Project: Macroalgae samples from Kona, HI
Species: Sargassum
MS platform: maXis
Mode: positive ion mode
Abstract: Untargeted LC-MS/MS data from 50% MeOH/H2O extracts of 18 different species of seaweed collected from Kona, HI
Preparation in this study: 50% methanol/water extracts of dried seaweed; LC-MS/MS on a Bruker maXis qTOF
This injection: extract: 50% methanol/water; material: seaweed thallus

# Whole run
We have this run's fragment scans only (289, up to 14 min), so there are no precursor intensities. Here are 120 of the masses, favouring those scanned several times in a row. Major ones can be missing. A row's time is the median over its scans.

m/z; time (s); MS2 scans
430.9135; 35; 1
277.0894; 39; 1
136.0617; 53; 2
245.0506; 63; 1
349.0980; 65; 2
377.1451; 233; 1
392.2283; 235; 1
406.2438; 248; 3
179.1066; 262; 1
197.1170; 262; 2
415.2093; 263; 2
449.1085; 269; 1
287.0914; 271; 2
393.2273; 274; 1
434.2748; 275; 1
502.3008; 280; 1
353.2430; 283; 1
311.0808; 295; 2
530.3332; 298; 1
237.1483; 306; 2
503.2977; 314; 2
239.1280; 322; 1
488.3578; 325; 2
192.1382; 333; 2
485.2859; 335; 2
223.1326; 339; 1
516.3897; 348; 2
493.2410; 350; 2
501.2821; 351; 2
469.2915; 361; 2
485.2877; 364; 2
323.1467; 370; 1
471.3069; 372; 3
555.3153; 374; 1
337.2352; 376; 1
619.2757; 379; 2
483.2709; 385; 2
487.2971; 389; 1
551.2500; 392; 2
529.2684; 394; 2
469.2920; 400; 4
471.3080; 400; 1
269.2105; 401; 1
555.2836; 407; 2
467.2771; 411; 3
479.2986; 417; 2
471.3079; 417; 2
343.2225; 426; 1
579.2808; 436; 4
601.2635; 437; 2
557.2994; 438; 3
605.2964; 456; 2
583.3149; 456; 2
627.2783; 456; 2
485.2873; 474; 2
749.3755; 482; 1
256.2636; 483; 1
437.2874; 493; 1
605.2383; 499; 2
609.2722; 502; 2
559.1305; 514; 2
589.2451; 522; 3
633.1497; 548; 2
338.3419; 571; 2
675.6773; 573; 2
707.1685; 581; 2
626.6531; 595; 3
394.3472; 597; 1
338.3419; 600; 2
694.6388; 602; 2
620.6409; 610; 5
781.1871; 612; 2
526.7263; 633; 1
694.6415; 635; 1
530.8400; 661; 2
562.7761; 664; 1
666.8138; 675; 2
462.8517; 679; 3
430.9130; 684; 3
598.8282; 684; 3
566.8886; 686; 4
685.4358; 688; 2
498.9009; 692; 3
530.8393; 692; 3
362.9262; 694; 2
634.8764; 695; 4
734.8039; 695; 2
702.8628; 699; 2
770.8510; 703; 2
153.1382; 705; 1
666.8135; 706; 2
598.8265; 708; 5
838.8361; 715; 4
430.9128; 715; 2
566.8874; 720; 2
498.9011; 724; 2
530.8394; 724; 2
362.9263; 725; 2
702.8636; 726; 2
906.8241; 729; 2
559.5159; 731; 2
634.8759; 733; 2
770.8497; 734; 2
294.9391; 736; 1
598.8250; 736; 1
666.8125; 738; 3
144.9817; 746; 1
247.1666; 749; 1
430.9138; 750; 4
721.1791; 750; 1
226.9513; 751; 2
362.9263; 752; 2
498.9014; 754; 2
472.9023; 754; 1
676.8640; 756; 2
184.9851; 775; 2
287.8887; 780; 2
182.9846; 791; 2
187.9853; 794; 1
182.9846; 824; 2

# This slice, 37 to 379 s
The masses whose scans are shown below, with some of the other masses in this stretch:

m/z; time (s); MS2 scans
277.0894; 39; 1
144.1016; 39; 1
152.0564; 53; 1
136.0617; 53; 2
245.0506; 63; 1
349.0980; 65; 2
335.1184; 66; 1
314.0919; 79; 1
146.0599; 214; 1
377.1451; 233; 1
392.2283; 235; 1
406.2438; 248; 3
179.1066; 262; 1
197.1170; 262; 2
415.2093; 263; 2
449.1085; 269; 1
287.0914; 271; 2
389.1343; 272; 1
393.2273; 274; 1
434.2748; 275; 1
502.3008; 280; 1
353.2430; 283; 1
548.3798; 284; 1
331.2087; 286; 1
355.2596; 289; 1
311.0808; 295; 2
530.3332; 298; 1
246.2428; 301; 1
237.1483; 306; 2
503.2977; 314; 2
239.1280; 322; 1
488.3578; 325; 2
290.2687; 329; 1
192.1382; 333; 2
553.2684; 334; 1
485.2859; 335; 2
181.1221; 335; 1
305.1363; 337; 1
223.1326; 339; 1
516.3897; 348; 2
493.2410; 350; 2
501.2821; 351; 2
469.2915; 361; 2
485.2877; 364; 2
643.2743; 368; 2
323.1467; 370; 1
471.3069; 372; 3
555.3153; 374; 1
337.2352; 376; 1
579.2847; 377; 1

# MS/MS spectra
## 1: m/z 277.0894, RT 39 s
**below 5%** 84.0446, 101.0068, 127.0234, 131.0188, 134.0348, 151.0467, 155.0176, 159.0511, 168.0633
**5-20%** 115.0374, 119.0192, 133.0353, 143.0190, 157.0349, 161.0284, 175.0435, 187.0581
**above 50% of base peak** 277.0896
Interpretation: Neutral losses: C6H10O5 to 115.0374. Low-mass fragments fit 84.0446 C4H6NO+. Often a marker: 84.0446 (glutamate or glutamine fragment); isomers are possible.

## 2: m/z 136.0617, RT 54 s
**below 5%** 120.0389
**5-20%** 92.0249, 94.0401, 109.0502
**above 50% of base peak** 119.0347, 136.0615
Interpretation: Composition C5H6N5+; not identified further. Confidence 1.00.
Assigned peaks: 136.0615 C5H6N5+ (precursor); 119.0347 C5H3N4+ (NH3 lost); 109.0502 C4H5N4+ (HCN lost); 94.0401 C4H4N3+ (CH2N2 lost); 92.0249 C4H2N3+ (CH4N2 lost)

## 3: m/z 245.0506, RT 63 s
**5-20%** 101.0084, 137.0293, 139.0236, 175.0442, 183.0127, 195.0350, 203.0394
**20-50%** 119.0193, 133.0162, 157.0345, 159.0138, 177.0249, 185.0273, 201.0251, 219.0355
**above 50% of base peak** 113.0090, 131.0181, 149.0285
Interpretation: Neutral losses: C2H2O to 203.0394, C5H8O4 to 113.0090.

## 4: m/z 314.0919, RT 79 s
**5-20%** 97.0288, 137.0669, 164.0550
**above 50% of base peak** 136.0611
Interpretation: Likely 5'-Deoxy-5'-(methylsulfinyl)adenosine, C[S+]([O-])CC1OC(n2cnc3c(N)ncnc32)C(O)C1O (C11H15N5O4S, [M+H]+). Confidence 0.71.
Candidates for C11H15N5O4S [M+H]+, with the chance of each: 5'-Deoxy-5'-(methylsulfinyl)adenosine, C[S+]([O-])CC1OC(n2cnc3c(N)ncnc32)C(O)C1O: 71%; something else: 29%
Assigned peaks: 97.0288 C5H5O2+

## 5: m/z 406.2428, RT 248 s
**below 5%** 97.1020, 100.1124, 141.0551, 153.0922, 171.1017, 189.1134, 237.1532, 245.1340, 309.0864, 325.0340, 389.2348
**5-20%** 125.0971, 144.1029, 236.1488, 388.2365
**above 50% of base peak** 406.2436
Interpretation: C19H36NO8+; most likely C19H35NO8 as [M+H]+. No structure assigned. Confidence 0.87. Likely class: Fatty Acyls. A better scan would help confirm this.
Assigned peaks: 406.2436 C19H36NO8+ (precursor); 236.1488 C10H22NO5+; 171.1017 C9H15O3+; 141.0551 C7H9O3+; 100.1124 C6H14N+; 97.1020 C7H13+

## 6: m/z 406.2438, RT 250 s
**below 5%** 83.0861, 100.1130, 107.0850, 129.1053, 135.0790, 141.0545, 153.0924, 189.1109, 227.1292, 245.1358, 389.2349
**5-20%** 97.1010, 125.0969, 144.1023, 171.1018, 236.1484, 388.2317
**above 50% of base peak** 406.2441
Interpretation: Best ion formula, uncertain: C19H36NO8+. Confidence 0.62.
Assigned peaks: 406.2441 C19H36NO8+ (precursor); 388.2317 C19H34NO7+ (H2O lost); 236.1484 C10H22NO5+; 171.1018 C9H15O3+; 144.1023 C7H14NO2+; 141.0545 C7H9O3+; 125.0969 C8H13O+; 107.0850 C8H11+; 97.1010 C7H13+; 83.0861 C6H11+

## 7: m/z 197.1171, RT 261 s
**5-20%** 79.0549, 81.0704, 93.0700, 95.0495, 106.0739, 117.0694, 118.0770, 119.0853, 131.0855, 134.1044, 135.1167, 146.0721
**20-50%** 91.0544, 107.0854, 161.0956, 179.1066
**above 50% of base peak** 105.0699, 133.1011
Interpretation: [M+H]+, C11H16O3, CC1(C)CC(O)CC2(C)OC(=O)C=C12, Loliolide [level 2]. (Benzofurans).
Assigned peaks: 179.1066 C11H15O2+ (H2O lost); 161.0956 C11H13O+ (2 H2O lost); 135.1167 C10H15+ (CH2O3 lost); 133.1011 C10H13+ (CH2O2 + H2O lost); 131.0855 C10H11+; 119.0853 C9H11+ (C2H6O3 lost); 117.0694 C9H9+; 107.0854 C8H11+ (C3H6O3 lost); 105.0699 C8H9+ (C3H8O3 lost); 95.0495 C6H7O+; 93.0700 C7H9+; 91.0544 C7H7+; 81.0704 C6H9+; 79.0549 C6H7+

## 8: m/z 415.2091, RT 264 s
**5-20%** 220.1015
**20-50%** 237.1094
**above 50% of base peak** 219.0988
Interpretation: Elutes with scan 7, and the two masses fit one molecule, C11H16O3, as [M+H]+ there and [2M+Na]+ here. That would make the ion C22H32NaO6+.
Assigned peaks: 237.1094 C11H18NaO4+; 219.0988 C11H16NaO3+

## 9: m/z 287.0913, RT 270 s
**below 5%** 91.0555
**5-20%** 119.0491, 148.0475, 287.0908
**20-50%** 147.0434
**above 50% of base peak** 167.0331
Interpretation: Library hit: Sakuranetin; C16H14O5; [M+H]+; COc1cc(O)c2c(c1)OC(c1ccc(O)cc1)CC2=O. A positional isomer or stereoisomer could give the same spectrum.
Assigned peaks: 287.0908 C16H15O5+ (precursor); 167.0331 C8H7O4+; 147.0434 C9H7O2+; 119.0491 C8H7O+

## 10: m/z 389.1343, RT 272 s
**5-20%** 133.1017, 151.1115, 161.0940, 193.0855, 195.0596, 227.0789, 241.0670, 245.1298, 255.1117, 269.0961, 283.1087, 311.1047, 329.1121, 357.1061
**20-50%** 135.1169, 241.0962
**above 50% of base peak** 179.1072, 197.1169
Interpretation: Neutral losses: C2H4O2 to 329.1121. Low-mass fragments fit 135.1169 C10H15+, 133.1017 C10H13+.

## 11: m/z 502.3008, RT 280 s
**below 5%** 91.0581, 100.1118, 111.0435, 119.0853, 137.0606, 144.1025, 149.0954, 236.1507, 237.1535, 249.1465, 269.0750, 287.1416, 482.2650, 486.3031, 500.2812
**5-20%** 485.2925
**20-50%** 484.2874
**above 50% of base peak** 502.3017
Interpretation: Low-mass fragments fit 144.1025 C7H14NO2+, 119.0853 C9H11+, 100.1118 C6H14N+.

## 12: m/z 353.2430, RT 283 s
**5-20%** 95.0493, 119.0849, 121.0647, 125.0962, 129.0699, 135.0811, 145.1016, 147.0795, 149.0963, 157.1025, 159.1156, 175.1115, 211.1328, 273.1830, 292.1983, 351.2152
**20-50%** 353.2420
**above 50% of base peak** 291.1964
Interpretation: Best ion formula, uncertain: C19H33N2O4+. Confidence 0.77.
Assigned peaks: 353.2420 C19H33N2O4+ (precursor); 291.1964 C18H27O3+ (CH6N2O lost); 211.1328 C12H19O3+; 175.1115 C12H15O+; 149.0963 C10H13O+; 147.0795 C10H11O+; 145.1016 C11H13+; 135.0811 C9H11O+; 129.0699 C10H9+; 125.0962 C8H13O+; 121.0647 C8H9O+; 119.0849 C9H11+; 95.0493 C6H7O+

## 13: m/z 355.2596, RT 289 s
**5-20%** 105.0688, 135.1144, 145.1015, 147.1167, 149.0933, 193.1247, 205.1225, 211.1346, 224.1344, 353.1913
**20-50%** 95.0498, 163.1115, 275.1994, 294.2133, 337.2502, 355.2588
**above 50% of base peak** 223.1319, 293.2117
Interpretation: Low-mass fragments fit 147.1167 C11H15+, 145.1015 C11H13+, 95.0498 C6H7O+.

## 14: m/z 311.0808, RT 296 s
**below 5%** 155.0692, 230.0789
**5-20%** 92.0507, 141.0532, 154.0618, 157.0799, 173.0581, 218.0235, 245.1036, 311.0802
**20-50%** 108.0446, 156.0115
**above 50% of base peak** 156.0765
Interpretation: Likely Sulfadimethoxine, COc1cc(NS(=O)(=O)c2ccc(N)cc2)nc(OC)n1 (C12H14N4O4S, [M+H]+). Confidence 0.79. Likely class: Benzene and substituted derivatives.
Candidates for C12H14N4O4S [M+H]+, with the chance of each: Sulfadimethoxine, COc1cc(NS(=O)(=O)c2ccc(N)cc2)nc(OC)n1: 79%; sulphamoprine, COc1cc(OC)nc(NS(=O)(=O)c2ccc(N)cc2)n1: 9%; Sulfadoxine, COc1ncnc(NS(=O)(=O)c2ccc(N)cc2)c1OC: 5%; something else: 7%
Assigned peaks: 311.0802 C12H15N4O4S+ (precursor); 245.1036 C12H13N4O2+ (H2O2S lost); 218.0235 C6H8N3O4S+ (*S(=O)(=O)Nc1cc(OC)nc(OC)n1); 156.0765 C6H10N3O2+ (*Nc1cc(OC)nc(OC)n1); 156.0115 C6H6NO2S+ (*S(=O)(=O)c1ccc(N)cc1); 154.0618 C6H8N3O2+ (*Nc1cc(OC)nc(OC)n1); 108.0446 C6H6NO+

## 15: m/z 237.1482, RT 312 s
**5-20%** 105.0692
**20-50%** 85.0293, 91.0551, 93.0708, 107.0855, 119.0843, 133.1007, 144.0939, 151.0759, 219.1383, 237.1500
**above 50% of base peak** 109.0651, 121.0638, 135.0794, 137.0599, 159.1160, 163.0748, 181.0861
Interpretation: C14H21O3+; most likely C14H20O3 as [M+H]+. No structure assigned. Confidence 0.87.
Assigned peaks: 237.1500 C14H21O3+ (precursor); 219.1383 C14H19O2+ (H2O lost); 181.0861 C10H13O3+ (C4H8 lost); 163.0748 C10H11O2+ (C4H10O lost); 159.1160 C12H15+ (C2H6O3 lost); 151.0759 C9H11O2+ (C5H10O lost); 144.0939 C11H12+•; 137.0599 C8H9O2+; 133.1007 C10H13+; 121.0638 C8H9O+; 109.0651 C7H9O+; 107.0855 C8H11+; 105.0692 C8H9+; 93.0708 C7H9+; 91.0551 C7H7+; 85.0293 C4H5O2+

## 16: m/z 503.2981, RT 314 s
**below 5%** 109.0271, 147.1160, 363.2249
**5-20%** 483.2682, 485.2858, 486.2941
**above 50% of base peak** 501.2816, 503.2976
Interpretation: Composition C27H44NaO7+; not identified further.

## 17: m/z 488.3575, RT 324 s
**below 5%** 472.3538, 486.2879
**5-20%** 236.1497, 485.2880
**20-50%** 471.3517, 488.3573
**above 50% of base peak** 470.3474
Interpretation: Best ion formula, uncertain: C26H50NO7+. Confidence 0.73.
Assigned peaks: 488.3573 C26H50NO7+ (precursor); 470.3474 C26H48NO6+ (H2O lost); 236.1497 C10H22NO5+

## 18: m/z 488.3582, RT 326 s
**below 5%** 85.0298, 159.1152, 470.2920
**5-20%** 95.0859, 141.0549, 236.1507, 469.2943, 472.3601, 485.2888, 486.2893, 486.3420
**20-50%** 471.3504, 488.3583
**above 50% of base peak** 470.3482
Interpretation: Neutral losses: H2O to 470.3482. Candidate ion formulas, none certain: C26H50NO7+ 0.85. The first would be C26H49NO7 as [M+H]+. If C26H50NO7+: assigned product ions: 470.3482 C26H48NO6+, 141.0549 C7H9O3+, 95.0859 C7H11+.

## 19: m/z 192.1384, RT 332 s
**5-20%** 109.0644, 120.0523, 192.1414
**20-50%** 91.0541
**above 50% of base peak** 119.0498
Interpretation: Composition C12H18NO+; not identified further. Confidence 1.00. Likely class: Benzene and substituted derivatives.
Assigned peaks: 119.0498 C8H7O+ (C4H11N lost); 109.0644 C7H9O+ (C5H9N lost); 91.0541 C7H7+

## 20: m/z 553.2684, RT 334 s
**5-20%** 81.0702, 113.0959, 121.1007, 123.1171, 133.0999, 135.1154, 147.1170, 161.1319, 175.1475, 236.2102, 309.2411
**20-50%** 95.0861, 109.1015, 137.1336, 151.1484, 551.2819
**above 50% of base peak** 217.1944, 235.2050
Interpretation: Best ion formula, uncertain: C25H45O11S+. Confidence 0.59.
Assigned peaks: 309.2411 C19H33O3+; 235.2050 C16H27O+; 217.1944 C16H25+; 175.1475 C13H19+; 161.1319 C12H17+; 151.1484 C11H19+; 147.1170 C11H15+; 123.1171 C9H15+; 121.1007 C9H13+; 113.0959 C7H13O+; 109.1015 C8H13+; 95.0861 C7H11+; 81.0702 C6H9+

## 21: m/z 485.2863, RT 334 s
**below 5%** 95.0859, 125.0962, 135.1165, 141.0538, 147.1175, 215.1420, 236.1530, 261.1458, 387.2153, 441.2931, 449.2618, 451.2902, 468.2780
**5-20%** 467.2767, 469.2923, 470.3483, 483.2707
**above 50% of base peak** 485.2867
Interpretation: Best ion formula, uncertain: C27H42NaO6+.

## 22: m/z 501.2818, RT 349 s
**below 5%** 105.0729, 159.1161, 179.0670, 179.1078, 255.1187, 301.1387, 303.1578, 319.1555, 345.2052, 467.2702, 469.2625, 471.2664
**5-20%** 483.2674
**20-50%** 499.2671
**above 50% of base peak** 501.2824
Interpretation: Best ion formula, uncertain: C27H42NaO7+.

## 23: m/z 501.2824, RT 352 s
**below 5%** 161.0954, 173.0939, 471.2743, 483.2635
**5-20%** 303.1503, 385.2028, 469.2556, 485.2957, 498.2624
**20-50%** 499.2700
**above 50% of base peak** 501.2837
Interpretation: Best ion formula, uncertain: C27H42NaO7+. A better scan would help confirm this.

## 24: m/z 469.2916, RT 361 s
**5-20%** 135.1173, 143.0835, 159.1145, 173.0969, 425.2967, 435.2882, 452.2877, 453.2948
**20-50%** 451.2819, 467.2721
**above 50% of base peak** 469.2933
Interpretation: Best ion formula, uncertain: C27H42NaO5+.

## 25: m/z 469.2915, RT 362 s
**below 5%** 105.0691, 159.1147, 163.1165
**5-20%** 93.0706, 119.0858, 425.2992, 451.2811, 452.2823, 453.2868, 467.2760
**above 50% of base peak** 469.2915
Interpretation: Best ion formula, uncertain: C27H42NaO5+. A better scan would help confirm this. Confidence 0.70.
Assigned peaks: 469.2915 C27H42NaO5+ (precursor); 451.2811 C27H40NaO4+ (H2O lost); 119.0858 C9H11+; 105.0691 C8H9+; 93.0706 C7H9+

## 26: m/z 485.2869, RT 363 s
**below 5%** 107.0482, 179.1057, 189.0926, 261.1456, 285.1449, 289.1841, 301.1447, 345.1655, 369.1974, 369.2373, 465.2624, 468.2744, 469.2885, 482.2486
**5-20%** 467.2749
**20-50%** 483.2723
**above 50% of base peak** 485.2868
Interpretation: Best ion formula, uncertain: C27H42NaO6+.

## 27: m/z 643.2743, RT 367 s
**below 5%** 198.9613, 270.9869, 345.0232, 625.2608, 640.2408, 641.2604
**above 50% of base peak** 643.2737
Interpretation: C35H42ClF2N2O5+ fits the precursor's mass; [M+H]+ of C35H41ClF2N2O5. Structure not assigned.
Assigned peaks: 643.2737 C35H42ClF2N2O5+ (precursor); 625.2608 C35H40ClF2N2O4+ (H2O lost); 198.9613 C5H2ClF2O4+

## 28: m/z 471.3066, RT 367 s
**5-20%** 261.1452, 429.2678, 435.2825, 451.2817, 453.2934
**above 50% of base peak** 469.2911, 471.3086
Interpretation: Candidate ion formulas, none certain: C24H43N2O7+ 0.75. The first would be C24H42N2O7 as [M+H]+.

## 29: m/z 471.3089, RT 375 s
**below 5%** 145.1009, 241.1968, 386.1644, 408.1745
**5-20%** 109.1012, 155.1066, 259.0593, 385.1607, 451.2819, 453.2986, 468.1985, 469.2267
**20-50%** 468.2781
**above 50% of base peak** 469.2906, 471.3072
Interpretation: Neutral losses: H2O to 453.2986. Low-mass fragments fit 155.1066 C9H15O2+, 145.1009 C11H13+, 109.1012 C8H13+.

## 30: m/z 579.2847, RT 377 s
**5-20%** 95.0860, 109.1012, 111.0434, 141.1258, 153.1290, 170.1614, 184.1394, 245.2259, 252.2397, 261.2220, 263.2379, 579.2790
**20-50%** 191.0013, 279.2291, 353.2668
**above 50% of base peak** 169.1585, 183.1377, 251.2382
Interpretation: Low-mass fragments fit 109.1012 C8H13+, 95.0860 C7H11+.

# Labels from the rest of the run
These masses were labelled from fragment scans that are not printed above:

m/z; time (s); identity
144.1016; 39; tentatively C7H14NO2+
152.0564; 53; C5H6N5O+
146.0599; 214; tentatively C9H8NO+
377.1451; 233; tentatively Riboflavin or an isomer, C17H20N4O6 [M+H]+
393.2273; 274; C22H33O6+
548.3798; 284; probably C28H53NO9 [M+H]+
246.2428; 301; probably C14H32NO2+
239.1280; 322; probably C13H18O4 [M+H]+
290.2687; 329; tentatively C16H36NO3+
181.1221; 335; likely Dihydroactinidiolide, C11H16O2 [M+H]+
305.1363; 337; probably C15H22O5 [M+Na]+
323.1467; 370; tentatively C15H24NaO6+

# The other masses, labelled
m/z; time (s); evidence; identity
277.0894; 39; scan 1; unknown
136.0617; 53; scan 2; C5H6N5+
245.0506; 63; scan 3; unknown
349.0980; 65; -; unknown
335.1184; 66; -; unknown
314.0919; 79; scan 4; likely 5'-Deoxy-5'-(methylsulfinyl)adenosine, C11H15N5O4S [M+H]+
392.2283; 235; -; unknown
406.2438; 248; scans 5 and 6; probably C19H35NO8 [M+H]+
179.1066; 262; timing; probably [M+H-H2O]+ of the molecule that gives 197.1170 (putatively Loliolide)
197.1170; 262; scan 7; putatively Loliolide, C11H16O3 [M+H]+
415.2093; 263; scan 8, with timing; probably [2M+Na]+ of the molecule that gives 197.1170 (putatively Loliolide)
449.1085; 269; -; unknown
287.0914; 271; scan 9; putatively Sakuranetin, C16H14O5 [M+H]+
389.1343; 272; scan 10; unknown
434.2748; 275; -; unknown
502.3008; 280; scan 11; unknown
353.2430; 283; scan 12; tentatively C19H33N2O4+
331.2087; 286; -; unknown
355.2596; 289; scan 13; unknown
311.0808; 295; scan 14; likely Sulfadimethoxine, C12H14N4O4S [M+H]+, often an added standard
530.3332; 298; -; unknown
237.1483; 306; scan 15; probably C14H20O3 [M+H]+
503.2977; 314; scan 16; probably C27H44NaO7+
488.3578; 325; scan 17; tentatively C26H50NO7+
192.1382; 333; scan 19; C12H18NO+
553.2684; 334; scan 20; tentatively C25H45O11S+
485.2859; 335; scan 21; tentatively C27H42NaO6+
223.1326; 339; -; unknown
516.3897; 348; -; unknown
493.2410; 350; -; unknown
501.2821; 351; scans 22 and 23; tentatively C27H42NaO7+
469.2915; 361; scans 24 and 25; tentatively C27H42NaO5+
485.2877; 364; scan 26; tentatively C27H42NaO6+
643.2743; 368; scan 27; probably C35H41ClF2N2O5 [M+H]+
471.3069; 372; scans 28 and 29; unknown
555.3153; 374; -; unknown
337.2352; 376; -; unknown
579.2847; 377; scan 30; unknown

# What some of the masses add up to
- At 262 s, 3 masses probably come from one molecule, putatively Loliolide (C11H16O3): 197.1170 [M+H]+, 179.1066 [M+H-H2O]+ and 415.2093 [2M+Na]+.